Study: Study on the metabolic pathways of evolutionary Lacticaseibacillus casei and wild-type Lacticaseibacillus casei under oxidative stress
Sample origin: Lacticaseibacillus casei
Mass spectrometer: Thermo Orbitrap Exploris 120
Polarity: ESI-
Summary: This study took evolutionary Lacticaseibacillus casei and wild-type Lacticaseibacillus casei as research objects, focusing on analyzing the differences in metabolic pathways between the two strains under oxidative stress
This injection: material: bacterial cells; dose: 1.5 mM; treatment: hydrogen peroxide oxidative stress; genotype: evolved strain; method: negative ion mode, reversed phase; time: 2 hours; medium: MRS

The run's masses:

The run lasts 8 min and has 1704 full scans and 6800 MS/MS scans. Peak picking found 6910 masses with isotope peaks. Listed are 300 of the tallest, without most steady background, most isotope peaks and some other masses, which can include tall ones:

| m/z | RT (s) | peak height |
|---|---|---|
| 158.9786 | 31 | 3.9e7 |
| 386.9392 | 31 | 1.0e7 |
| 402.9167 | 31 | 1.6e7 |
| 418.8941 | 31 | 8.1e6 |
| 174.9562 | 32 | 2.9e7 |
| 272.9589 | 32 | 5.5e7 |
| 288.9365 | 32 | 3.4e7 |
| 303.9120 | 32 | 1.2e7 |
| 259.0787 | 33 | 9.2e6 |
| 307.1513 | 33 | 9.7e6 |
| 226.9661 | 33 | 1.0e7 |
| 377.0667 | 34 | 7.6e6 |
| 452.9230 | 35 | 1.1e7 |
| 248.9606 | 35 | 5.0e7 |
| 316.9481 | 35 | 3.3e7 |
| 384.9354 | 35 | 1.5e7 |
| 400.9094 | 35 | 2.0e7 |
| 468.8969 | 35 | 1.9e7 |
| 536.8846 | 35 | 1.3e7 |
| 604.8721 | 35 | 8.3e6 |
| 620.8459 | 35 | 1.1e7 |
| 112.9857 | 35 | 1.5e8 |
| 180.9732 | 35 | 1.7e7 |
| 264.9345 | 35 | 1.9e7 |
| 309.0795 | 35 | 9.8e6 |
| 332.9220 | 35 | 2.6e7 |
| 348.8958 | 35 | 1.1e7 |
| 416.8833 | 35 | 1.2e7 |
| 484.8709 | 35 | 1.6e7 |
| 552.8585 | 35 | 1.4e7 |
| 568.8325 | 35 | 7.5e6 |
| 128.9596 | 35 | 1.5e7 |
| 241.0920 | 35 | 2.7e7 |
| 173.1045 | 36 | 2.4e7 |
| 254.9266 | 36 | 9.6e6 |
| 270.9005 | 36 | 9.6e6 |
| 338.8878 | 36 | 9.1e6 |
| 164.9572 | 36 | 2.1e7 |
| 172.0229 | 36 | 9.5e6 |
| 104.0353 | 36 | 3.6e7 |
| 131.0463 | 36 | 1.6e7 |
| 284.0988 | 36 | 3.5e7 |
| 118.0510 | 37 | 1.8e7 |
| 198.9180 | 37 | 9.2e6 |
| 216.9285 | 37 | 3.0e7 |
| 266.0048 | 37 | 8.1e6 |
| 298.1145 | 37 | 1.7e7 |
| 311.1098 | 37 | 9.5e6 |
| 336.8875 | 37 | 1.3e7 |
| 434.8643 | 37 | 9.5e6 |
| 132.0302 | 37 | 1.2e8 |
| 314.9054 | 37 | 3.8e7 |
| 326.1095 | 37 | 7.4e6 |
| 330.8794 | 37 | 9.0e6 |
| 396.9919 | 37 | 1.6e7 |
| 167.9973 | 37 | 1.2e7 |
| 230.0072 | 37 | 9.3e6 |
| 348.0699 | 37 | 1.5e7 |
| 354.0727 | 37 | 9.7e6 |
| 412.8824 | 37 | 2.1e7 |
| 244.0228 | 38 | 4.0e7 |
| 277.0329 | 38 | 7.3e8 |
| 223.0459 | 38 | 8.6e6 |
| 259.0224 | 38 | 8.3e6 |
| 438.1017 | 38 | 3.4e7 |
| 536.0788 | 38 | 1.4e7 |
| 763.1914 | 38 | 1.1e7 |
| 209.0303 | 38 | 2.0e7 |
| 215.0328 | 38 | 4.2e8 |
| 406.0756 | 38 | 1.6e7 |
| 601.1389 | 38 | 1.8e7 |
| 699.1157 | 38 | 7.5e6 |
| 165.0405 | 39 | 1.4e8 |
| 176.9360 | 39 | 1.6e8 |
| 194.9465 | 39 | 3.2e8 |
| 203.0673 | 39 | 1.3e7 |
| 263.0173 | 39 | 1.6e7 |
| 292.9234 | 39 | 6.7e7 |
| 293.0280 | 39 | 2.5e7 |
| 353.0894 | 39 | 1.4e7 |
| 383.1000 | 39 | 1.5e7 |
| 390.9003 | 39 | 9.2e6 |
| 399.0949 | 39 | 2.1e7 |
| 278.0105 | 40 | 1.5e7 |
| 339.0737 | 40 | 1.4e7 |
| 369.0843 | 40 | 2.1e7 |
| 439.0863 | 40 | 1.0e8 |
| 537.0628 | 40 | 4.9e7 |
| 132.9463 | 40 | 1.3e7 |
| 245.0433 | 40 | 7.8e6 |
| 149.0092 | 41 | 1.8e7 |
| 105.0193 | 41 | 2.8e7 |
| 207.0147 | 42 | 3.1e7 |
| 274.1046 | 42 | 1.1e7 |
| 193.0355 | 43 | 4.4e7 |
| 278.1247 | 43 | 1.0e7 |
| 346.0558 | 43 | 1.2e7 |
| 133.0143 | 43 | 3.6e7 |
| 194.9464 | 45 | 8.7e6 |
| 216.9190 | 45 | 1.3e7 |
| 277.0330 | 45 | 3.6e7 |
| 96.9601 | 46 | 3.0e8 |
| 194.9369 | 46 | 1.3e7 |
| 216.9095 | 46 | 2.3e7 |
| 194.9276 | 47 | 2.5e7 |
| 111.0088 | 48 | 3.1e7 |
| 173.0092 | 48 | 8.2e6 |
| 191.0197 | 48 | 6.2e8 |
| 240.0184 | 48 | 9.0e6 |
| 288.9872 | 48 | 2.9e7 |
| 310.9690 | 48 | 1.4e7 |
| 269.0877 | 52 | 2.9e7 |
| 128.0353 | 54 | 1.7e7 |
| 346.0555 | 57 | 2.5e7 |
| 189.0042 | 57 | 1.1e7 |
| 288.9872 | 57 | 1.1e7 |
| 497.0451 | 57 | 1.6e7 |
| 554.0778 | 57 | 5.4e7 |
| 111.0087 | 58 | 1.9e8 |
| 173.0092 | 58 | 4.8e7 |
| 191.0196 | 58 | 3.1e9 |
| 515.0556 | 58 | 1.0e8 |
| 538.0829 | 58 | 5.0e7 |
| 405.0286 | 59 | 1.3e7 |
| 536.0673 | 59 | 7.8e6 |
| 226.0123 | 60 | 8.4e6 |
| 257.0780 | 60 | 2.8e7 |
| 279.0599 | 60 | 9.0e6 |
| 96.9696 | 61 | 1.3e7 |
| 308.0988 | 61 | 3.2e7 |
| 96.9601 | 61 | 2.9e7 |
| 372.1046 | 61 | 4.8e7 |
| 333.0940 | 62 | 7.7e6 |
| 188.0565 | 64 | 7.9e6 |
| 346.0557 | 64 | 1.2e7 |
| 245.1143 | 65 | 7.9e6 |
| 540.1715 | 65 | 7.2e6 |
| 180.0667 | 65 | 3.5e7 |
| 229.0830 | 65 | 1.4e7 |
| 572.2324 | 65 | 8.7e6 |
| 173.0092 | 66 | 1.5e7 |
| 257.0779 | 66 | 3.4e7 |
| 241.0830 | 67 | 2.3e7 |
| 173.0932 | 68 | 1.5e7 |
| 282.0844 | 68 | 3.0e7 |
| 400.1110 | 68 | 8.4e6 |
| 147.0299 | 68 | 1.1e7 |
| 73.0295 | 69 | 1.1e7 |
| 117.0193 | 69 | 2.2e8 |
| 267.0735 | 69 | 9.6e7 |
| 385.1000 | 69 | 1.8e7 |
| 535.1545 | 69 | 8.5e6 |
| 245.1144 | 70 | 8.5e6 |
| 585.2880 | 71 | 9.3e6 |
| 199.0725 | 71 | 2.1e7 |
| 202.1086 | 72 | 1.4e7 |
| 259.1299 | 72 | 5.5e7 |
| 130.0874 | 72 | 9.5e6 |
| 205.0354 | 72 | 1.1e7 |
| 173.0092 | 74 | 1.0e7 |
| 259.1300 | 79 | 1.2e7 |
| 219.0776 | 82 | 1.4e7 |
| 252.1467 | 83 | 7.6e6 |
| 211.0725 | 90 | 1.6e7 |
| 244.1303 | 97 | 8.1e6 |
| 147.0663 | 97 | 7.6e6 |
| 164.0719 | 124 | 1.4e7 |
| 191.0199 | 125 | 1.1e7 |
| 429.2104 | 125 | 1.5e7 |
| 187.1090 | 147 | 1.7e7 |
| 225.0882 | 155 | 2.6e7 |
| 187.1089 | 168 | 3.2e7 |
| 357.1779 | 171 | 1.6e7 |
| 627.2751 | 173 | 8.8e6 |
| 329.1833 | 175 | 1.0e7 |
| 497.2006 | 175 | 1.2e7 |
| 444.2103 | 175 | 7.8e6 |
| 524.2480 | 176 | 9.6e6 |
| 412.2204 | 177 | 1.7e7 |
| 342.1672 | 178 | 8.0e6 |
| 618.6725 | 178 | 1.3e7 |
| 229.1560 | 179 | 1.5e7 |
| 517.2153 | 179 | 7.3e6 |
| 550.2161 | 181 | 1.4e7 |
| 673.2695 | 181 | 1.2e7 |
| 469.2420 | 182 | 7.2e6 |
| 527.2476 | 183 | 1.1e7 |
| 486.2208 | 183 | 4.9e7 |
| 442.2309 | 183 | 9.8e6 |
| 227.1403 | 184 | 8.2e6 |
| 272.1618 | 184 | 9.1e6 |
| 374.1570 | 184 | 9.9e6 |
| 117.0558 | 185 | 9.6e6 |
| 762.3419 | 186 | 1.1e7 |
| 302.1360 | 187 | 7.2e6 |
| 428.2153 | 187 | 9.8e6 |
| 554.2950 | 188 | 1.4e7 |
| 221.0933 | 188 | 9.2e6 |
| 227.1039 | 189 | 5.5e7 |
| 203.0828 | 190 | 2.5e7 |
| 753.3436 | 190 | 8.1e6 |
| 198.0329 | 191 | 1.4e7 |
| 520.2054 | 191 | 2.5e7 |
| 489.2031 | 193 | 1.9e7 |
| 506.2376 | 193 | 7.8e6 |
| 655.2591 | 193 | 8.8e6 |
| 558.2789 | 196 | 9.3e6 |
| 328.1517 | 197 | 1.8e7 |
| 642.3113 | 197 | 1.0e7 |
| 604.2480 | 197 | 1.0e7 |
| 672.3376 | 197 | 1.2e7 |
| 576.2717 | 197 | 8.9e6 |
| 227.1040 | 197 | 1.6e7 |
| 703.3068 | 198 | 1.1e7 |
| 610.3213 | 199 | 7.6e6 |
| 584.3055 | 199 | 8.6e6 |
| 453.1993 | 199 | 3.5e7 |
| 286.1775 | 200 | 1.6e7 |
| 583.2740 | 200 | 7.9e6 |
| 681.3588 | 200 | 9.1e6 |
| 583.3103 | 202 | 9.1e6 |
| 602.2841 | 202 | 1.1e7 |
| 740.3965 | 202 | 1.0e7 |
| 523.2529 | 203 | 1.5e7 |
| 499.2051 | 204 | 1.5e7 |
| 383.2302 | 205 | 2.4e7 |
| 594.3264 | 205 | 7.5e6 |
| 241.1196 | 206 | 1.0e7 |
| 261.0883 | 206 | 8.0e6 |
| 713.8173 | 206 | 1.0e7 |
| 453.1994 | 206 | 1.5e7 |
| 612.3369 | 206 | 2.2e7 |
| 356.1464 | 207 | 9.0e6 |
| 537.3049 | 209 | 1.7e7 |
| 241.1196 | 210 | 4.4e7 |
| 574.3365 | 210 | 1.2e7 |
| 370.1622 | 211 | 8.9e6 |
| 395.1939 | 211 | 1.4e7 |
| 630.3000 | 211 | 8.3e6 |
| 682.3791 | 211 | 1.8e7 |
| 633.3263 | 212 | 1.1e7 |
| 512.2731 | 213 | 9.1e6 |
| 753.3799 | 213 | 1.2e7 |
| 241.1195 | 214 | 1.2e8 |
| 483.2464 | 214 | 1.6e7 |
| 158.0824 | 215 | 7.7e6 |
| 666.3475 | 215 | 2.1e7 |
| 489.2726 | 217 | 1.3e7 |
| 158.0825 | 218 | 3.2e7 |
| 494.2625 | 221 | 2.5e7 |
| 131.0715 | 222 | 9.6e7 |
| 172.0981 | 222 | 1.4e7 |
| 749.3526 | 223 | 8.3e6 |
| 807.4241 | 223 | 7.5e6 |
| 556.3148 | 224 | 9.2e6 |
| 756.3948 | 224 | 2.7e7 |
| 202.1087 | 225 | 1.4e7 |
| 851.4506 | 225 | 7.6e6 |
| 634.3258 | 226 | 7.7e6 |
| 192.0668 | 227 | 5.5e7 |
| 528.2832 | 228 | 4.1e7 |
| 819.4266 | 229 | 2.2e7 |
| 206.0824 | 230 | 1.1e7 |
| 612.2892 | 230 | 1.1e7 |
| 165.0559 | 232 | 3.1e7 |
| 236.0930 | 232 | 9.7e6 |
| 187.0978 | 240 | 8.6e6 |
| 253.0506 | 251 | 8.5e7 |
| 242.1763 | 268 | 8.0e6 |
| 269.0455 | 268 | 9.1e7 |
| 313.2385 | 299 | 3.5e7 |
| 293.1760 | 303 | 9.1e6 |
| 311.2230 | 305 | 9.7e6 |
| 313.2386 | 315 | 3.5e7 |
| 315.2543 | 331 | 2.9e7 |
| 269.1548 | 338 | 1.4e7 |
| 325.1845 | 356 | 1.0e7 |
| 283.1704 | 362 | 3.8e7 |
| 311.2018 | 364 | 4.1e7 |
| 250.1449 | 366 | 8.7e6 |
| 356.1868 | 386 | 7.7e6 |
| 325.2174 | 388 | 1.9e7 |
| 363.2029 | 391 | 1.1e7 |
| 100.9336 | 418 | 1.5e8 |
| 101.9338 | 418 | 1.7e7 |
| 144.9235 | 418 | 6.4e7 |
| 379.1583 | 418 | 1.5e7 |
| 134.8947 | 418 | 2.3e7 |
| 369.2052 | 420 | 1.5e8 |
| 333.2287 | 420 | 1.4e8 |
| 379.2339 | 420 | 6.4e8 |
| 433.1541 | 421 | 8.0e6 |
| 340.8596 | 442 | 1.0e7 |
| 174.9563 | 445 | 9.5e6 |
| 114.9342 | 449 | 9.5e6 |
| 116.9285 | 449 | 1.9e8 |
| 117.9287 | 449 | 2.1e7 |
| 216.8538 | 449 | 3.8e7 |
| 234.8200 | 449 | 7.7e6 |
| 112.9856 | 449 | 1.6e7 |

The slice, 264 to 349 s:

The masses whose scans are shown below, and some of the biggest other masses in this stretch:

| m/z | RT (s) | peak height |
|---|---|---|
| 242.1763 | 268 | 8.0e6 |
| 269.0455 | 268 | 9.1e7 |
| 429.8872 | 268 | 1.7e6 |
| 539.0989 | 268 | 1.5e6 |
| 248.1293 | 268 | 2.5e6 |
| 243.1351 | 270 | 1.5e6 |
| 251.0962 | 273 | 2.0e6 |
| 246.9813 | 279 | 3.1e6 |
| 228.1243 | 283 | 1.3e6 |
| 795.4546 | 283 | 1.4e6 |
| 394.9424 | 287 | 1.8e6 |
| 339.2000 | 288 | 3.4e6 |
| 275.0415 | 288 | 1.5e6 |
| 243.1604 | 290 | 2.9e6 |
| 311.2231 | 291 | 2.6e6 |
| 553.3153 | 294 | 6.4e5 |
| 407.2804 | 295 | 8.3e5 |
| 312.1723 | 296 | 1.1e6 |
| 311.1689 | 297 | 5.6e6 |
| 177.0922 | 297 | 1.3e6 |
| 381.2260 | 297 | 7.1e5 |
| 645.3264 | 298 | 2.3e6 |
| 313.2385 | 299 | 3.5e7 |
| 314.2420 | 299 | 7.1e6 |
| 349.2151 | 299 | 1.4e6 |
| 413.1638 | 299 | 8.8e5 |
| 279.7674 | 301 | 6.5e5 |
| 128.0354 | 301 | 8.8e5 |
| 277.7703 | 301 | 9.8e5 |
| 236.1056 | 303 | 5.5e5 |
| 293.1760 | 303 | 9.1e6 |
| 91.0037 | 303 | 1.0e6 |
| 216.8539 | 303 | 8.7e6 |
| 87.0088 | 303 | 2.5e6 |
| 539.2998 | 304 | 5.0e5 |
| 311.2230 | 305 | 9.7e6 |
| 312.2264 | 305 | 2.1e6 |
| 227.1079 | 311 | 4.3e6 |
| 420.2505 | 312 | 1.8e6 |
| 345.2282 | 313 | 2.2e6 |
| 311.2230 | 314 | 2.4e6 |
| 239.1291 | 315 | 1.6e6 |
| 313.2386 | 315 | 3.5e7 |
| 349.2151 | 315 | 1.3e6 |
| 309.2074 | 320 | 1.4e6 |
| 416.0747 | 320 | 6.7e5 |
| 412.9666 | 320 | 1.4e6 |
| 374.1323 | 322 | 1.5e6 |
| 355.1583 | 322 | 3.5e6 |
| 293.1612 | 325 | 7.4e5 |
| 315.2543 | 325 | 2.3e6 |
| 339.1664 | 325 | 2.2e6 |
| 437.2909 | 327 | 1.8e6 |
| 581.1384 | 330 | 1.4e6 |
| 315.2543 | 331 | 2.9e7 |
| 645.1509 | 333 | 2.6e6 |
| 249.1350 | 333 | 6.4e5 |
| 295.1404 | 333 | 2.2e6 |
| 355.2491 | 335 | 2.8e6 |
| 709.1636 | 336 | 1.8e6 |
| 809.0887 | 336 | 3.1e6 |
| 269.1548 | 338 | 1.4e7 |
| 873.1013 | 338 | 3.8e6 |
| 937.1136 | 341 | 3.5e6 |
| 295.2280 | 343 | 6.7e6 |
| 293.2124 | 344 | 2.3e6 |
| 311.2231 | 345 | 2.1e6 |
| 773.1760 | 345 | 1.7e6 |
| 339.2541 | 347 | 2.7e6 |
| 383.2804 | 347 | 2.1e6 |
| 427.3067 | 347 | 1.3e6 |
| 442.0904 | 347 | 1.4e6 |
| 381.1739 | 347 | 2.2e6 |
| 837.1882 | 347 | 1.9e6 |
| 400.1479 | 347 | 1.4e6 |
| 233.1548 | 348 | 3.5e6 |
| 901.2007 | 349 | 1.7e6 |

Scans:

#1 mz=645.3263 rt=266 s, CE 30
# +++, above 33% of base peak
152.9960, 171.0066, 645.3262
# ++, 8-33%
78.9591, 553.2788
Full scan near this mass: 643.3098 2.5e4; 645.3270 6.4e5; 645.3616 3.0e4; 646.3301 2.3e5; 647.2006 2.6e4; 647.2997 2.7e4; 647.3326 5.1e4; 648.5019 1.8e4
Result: Level 4: C28H55O14P | [M-H]-.
Annotated peaks: 78.9591 O3P-; 152.9960 C3H6O5P-; 171.0066 C3H8O6P-; 553.2788 C25H46O11P- loss of C3H8O3; 645.3262 C28H54O14P- precursor

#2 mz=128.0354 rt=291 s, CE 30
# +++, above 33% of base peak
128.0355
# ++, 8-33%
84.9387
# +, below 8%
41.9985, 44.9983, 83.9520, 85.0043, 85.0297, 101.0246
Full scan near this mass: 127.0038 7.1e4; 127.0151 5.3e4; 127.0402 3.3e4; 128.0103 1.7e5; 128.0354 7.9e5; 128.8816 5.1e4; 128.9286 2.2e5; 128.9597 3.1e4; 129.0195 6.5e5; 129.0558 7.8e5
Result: Ion formula C5H6NO3-; adduct and structure open.

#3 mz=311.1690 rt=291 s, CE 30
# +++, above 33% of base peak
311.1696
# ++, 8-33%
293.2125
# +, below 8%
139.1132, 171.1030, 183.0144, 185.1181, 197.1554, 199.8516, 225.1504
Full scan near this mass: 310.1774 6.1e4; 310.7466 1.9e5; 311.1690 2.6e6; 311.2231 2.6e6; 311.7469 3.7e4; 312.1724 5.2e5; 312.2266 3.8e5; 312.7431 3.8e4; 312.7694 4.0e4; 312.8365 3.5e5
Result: Fragments with one fitting formula: 171.1030 C9H15O3-, 139.1132 C9H15O-. Formula: undetermined. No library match. The spectrum may be mixed.

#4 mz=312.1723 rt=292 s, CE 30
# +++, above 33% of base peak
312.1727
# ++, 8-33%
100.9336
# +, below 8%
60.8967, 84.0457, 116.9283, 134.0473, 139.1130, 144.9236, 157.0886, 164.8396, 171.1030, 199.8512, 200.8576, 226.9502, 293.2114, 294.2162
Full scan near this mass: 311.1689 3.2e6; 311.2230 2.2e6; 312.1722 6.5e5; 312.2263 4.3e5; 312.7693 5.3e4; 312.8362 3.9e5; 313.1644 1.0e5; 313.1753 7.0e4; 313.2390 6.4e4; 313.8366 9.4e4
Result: Fragments with one fitting formula: 139.1130 C9H15O-, 134.0473 C5H4N5-, 84.0457 C4H6NO-. Formula: undetermined. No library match. The spectrum may be mixed.

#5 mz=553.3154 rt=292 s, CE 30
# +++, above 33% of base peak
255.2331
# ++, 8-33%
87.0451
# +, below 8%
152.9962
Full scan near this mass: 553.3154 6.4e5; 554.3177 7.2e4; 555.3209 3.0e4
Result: Ion formula probably C26H50O10P-.
Annotated peaks: 87.0451 C4H7O2-; 152.9962 C3H6O5P-; 255.2331 C16H31O2-

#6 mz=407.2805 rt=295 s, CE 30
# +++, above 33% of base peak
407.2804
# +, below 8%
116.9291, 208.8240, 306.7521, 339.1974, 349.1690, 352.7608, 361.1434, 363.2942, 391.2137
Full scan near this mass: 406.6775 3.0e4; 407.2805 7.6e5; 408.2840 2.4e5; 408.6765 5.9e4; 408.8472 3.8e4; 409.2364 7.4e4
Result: Ion formula probably C24H39O5-. This scan alone may not settle the call.

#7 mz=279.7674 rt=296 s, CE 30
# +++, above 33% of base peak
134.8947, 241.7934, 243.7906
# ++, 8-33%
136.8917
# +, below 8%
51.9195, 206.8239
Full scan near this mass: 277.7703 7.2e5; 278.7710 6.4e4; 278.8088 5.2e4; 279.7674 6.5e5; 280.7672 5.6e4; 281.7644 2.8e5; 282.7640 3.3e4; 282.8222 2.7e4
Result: Likely inorganic or metal-containing ion. (p = 0.80)

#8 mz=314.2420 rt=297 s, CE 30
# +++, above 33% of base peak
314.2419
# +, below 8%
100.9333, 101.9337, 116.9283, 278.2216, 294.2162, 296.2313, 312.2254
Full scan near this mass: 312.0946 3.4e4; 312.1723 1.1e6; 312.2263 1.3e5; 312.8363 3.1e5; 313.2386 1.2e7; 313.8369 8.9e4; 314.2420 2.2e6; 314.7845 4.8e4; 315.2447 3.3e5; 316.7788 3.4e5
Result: Ion formula C18H33O4-; adduct and structure open. The selected precursor is its M+1 isotope peak.

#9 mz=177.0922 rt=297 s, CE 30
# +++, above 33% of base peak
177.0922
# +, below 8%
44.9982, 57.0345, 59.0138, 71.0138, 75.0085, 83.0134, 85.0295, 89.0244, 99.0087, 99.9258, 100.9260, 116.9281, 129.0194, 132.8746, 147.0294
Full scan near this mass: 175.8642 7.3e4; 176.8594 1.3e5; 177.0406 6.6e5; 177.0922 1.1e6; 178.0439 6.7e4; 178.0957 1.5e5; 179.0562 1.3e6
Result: Ion C11H13O2-, likely [M-H]- of C11H14O2; structure open.

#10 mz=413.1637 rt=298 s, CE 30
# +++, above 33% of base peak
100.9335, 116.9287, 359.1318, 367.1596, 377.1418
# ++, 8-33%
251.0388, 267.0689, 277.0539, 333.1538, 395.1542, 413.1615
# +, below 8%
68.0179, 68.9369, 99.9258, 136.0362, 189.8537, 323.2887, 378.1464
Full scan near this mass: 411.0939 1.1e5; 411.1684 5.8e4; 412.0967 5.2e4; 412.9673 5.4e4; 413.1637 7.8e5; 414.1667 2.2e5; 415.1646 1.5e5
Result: Mass differences fit H2O to 395.1542, 2 H2O to 377.1418, 3 H2O to 359.1318. Formula: undetermined. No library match.

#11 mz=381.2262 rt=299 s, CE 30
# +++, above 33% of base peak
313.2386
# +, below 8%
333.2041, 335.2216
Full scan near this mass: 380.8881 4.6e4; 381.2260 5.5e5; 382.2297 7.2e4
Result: Ion formula probably C19H34NaO6-. This ion alone may not settle the call. (p = 0.88).
Annotated peaks: 313.2386 C18H33O4- loss of CHNaO2; 333.2041 C18H30NaO4- loss of CH4O2

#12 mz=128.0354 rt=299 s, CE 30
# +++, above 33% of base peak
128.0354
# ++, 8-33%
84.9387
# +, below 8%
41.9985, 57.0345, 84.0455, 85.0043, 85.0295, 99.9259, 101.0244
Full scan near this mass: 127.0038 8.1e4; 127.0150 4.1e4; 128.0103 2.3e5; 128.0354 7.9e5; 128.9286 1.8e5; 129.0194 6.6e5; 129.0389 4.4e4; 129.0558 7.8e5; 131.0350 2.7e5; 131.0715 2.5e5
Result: Ion formula C5H6NO3-; adduct and structure open.

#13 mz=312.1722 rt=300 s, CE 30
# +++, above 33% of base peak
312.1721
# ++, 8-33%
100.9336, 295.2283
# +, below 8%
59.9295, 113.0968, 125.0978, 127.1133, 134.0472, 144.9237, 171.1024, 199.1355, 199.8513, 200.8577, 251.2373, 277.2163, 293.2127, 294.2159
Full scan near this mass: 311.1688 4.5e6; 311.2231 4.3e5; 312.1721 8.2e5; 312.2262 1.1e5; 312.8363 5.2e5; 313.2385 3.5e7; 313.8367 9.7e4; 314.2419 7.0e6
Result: Fragments with one fitting formula: 134.0472 C5H4N5-, 127.1133 C8H15O-, 113.0968 C7H13O-. Formula: undetermined. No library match.

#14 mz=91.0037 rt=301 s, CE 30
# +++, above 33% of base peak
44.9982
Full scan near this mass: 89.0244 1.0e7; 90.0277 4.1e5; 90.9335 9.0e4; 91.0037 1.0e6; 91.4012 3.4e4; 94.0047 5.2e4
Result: Ion formula C2H3O4-; adduct and structure open. This scan alone may not settle the call. (p = 0.95).
Annotated peaks: 44.9982 CHO2- loss of CH2O2

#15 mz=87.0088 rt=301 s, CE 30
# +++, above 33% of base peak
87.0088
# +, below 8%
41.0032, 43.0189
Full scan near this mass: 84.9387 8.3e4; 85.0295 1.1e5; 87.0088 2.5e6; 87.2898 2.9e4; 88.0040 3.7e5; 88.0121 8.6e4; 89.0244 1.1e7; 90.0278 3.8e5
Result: Ion formula C3H3O3-; adduct and structure open. (p = 1.00).
Annotated peaks: 41.0032 C2HO- loss of CH2O2; 43.0189 C2H3O- loss of CO2; 87.0088 C3H3O3- precursor

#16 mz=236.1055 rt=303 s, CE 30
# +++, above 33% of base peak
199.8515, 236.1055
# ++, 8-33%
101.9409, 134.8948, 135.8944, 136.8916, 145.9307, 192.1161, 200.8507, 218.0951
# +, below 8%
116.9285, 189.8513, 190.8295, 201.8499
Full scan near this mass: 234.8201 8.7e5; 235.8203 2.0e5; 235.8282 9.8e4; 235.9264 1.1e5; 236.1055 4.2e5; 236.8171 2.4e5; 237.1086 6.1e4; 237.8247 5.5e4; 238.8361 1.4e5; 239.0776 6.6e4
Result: Mass differences fit CO2 to 192.1161. Formula: undetermined. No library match. The spectrum may be mixed.

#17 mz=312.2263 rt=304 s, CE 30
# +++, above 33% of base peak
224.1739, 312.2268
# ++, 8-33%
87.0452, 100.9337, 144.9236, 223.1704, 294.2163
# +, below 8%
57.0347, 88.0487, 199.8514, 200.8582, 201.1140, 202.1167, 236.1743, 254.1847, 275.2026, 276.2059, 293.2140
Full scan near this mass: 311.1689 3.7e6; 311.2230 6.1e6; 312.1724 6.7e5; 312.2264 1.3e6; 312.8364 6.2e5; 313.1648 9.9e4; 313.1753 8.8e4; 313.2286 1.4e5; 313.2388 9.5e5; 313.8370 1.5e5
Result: Ion formula C18H31O4-; adduct and structure open. The selected precursor is its M+1 isotope peak. The spectrum may be mixed.

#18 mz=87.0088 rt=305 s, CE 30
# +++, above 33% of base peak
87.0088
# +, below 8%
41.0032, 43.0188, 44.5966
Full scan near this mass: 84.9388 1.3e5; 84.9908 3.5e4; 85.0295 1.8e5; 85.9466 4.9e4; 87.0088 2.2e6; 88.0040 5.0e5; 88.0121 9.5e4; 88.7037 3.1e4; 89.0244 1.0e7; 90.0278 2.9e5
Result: Ion formula C3H3O3-; adduct and structure open. (p = 1.00).
Annotated peaks: 41.0032 C2HO- loss of CH2O2; 43.0188 C2H3O- loss of CO2; 87.0088 C3H3O3- precursor

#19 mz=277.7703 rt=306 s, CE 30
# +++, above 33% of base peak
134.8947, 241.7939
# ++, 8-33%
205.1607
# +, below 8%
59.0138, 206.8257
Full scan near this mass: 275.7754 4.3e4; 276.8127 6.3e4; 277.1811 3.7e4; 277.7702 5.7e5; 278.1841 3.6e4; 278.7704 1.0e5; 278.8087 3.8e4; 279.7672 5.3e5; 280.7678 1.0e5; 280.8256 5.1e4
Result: Likely inorganic or metal-containing ion. (p = 0.80)

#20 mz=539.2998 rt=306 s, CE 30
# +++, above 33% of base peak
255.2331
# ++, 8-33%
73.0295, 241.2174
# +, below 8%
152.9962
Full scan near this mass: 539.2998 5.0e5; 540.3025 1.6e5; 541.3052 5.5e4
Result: Ion C25H48O10P-, likely [M-H]- of C25H49O10P; structure open. (p = 0.93). Class: Glycerophospholipids.
Annotated peaks: 73.0295 C3H5O2-; 152.9962 C3H6O5P-; 241.2174 C15H29O2-; 255.2331 C16H31O2-

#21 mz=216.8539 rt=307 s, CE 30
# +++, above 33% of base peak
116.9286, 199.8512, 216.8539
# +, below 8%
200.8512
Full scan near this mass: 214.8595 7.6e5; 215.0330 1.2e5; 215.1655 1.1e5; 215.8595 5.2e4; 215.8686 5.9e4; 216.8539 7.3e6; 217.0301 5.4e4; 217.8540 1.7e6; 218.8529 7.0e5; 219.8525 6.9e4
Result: Likely inorganic or metal-containing ion. (p = 0.80)

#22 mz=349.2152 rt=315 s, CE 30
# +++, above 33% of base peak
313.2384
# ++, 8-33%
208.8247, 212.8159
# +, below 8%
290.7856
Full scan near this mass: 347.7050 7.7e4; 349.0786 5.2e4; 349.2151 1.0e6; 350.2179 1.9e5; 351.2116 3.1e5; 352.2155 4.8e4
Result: Ion C18H34ClO4-, likely [M+Cl]- of C18H34O4; structure open. (p = 0.80). Class: Fatty Acyls.
Annotated peaks: 313.2384 C18H33O4- loss of HCl

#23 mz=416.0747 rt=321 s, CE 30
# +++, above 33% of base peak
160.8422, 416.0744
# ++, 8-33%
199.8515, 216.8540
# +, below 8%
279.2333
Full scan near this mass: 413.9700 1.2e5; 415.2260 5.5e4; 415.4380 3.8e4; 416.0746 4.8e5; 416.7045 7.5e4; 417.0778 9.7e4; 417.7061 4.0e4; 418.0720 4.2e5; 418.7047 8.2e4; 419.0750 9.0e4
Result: Likely inorganic or metal-containing ion. (p = 0.65)

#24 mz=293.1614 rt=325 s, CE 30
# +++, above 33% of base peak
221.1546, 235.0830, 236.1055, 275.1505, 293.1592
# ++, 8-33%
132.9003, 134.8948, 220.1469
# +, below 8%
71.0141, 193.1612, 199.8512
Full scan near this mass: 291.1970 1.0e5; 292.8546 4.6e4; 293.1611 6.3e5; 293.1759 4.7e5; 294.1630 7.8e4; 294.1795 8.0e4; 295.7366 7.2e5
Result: Mass differences fit H2O to 275.1505. Fragments with one fitting formula: 71.0141 C3H3O2-. Formula: undetermined. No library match.

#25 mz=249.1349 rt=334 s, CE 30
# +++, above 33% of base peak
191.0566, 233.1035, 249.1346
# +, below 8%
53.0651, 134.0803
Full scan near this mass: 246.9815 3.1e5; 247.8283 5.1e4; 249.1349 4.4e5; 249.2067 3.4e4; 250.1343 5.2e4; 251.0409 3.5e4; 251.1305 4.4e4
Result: Ion formula probably C11H21O6-. (p = 0.52).
Annotated peaks: 191.0566 C7H11O6- loss of C4H10; 233.1035 C10H17O6- loss of CH4; 249.1346 C11H21O6- precursor

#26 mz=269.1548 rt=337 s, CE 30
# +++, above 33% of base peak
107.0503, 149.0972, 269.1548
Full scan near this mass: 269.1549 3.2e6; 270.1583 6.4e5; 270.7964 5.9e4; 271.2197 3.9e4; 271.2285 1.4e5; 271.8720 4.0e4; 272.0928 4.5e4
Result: Ion C18H21O2-, likely [M-H]- of C18H22O2; structure open. (p = 1.00).
Annotated peaks: 107.0503 C7H7O- loss of C11H14O; 149.0972 C10H13O- loss of C8H8O; 269.1548 C18H21O2- precursor

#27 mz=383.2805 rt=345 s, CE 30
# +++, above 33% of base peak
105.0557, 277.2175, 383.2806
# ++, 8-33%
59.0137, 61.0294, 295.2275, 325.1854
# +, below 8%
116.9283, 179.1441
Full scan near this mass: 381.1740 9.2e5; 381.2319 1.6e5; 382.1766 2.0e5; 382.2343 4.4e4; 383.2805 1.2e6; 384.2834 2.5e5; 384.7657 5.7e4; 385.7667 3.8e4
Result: Ion formula C22H39O5-; adduct and structure open. (p = 1.00).
Annotated peaks: 59.0137 C2H3O2-; 61.0294 C2H5O2-; 105.0557 C4H9O3-; 179.1441 C12H19O-; 277.2175 C18H29O2- loss of C4H10O3; 295.2275 C18H31O3- loss of C4H8O2; 383.2806 C22H39O5- precursor

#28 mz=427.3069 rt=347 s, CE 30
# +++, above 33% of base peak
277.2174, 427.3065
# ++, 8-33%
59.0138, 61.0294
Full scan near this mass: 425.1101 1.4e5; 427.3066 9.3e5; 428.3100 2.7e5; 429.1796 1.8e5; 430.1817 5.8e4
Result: Ion C24H43O6-, likely [M-H]- of C24H44O6; structure open. (p = 0.91). Class: Fatty Acyls.
Ranked candidates for C24H44O6 [M-H]-: CCCCCC(C=CC=CCCCCCCCC(=O)O)OCCOCCOCCO (in silico): 0.08; CCCCCC(O)C=CC=CCCCCCCCC(=O)OCCOCCOCCO (in silico): 0.05; not listed: 0.87
Annotated peaks: 59.0138 C2H3O2-; 61.0294 C2H5O2-; 277.2174 C18H29O2- loss of C6H14O4; 427.3065 C24H43O6- precursor

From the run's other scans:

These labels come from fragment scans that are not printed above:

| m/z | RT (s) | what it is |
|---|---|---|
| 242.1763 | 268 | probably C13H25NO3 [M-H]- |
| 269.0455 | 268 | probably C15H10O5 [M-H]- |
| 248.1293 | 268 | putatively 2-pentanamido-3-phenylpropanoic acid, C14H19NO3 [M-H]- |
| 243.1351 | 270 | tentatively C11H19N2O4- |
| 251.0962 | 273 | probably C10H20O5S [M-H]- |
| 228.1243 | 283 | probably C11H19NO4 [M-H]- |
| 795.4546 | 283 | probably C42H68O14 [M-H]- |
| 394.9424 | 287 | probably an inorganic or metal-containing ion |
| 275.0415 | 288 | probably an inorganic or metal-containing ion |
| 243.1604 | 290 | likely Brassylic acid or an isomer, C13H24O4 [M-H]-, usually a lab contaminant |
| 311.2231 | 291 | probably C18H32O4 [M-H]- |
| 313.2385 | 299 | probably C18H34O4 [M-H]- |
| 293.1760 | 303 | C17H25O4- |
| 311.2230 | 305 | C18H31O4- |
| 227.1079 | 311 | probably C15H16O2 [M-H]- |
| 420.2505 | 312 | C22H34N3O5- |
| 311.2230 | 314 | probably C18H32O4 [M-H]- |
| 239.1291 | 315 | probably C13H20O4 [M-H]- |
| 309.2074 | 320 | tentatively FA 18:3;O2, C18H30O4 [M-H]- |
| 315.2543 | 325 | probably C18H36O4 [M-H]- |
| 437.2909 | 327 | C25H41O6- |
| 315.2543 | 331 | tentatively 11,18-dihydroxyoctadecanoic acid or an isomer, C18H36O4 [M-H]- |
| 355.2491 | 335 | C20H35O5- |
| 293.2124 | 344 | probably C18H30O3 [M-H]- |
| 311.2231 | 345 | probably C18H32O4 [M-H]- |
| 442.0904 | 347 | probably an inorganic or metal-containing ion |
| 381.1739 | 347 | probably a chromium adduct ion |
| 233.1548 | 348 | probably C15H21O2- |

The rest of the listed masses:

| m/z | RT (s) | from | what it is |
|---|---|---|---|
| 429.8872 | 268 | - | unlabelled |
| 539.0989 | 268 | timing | probably [2M-H]- of the molecule that gives 269.0455 (C15H10O5) |
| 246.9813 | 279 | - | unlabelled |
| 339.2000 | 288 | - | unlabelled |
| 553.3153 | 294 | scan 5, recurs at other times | tentatively C26H50O10P- (perhaps background, or a peak's tail) |
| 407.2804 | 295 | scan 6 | tentatively C24H39O5- |
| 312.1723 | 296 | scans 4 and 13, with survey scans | probably an isotope peak of 311.1689 |
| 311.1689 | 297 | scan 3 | unlabelled |
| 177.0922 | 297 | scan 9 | probably C11H14O2 [M-H]- |
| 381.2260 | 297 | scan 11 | tentatively C19H34NaO6- |
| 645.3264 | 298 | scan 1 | probably C28H55O14P [M-H]- |
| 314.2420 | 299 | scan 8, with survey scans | probably an isotope peak of 313.2385 |
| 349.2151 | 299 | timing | probably [M+Cl]- of the molecule that gives 313.2385 (C18H34O4) |
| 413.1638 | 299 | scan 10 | unlabelled |
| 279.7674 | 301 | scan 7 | probably an inorganic or metal-containing ion |
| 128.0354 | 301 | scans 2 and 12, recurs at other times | probably C5H6NO3- (perhaps background, or a peak's tail) |
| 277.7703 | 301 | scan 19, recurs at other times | probably an inorganic or metal-containing ion (perhaps background, or a peak's tail) |
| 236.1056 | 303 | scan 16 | unlabelled |
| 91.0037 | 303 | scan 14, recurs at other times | probably C2H3O4- (perhaps background, or a peak's tail) |
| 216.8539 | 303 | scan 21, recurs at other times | probably an inorganic or metal-containing ion (perhaps background, or a peak's tail) |
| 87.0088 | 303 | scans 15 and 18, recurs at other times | C3H3O3- (perhaps background, or a peak's tail) |
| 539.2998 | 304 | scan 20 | probably C25H49O10P [M-H]- |
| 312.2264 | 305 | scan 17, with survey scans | probably an isotope peak of 311.2230 |
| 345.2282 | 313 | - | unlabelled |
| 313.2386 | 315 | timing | probably [M-H]- of the molecule that gives 349.2151 (C18H34O4) |
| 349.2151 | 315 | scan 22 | probably C18H34O4 [M+Cl]- |
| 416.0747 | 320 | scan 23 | probably an inorganic or metal-containing ion |
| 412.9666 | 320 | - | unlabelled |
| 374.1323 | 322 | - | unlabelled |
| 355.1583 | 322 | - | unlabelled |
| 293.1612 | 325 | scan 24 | unlabelled |
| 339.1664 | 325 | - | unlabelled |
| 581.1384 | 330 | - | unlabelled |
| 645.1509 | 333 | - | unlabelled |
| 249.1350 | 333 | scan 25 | tentatively C11H21O6- |
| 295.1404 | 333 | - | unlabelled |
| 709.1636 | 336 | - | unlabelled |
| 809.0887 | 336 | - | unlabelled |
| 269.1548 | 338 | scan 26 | probably C18H22O2 [M-H]- |
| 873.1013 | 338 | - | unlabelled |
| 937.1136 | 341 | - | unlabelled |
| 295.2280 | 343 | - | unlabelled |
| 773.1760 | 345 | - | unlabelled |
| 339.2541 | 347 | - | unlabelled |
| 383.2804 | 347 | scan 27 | C22H39O5- |
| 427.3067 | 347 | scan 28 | probably C24H44O6 [M-H]- |
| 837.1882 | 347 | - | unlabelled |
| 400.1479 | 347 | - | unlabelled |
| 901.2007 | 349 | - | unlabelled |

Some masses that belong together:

- At 268 s, 2 masses probably come from one molecule, C15H10O5: 269.0455 [M-H]- and 539.0989 [2M-H]-.
- At 299 s, 2 masses probably come from one molecule, C18H34O4: 313.2385 [M-H]- and 349.2151 [M+Cl]-.
- At 315 s, 2 masses probably come from one molecule, C18H34O4: 349.2151 [M+Cl]- and 313.2386 [M-H]-.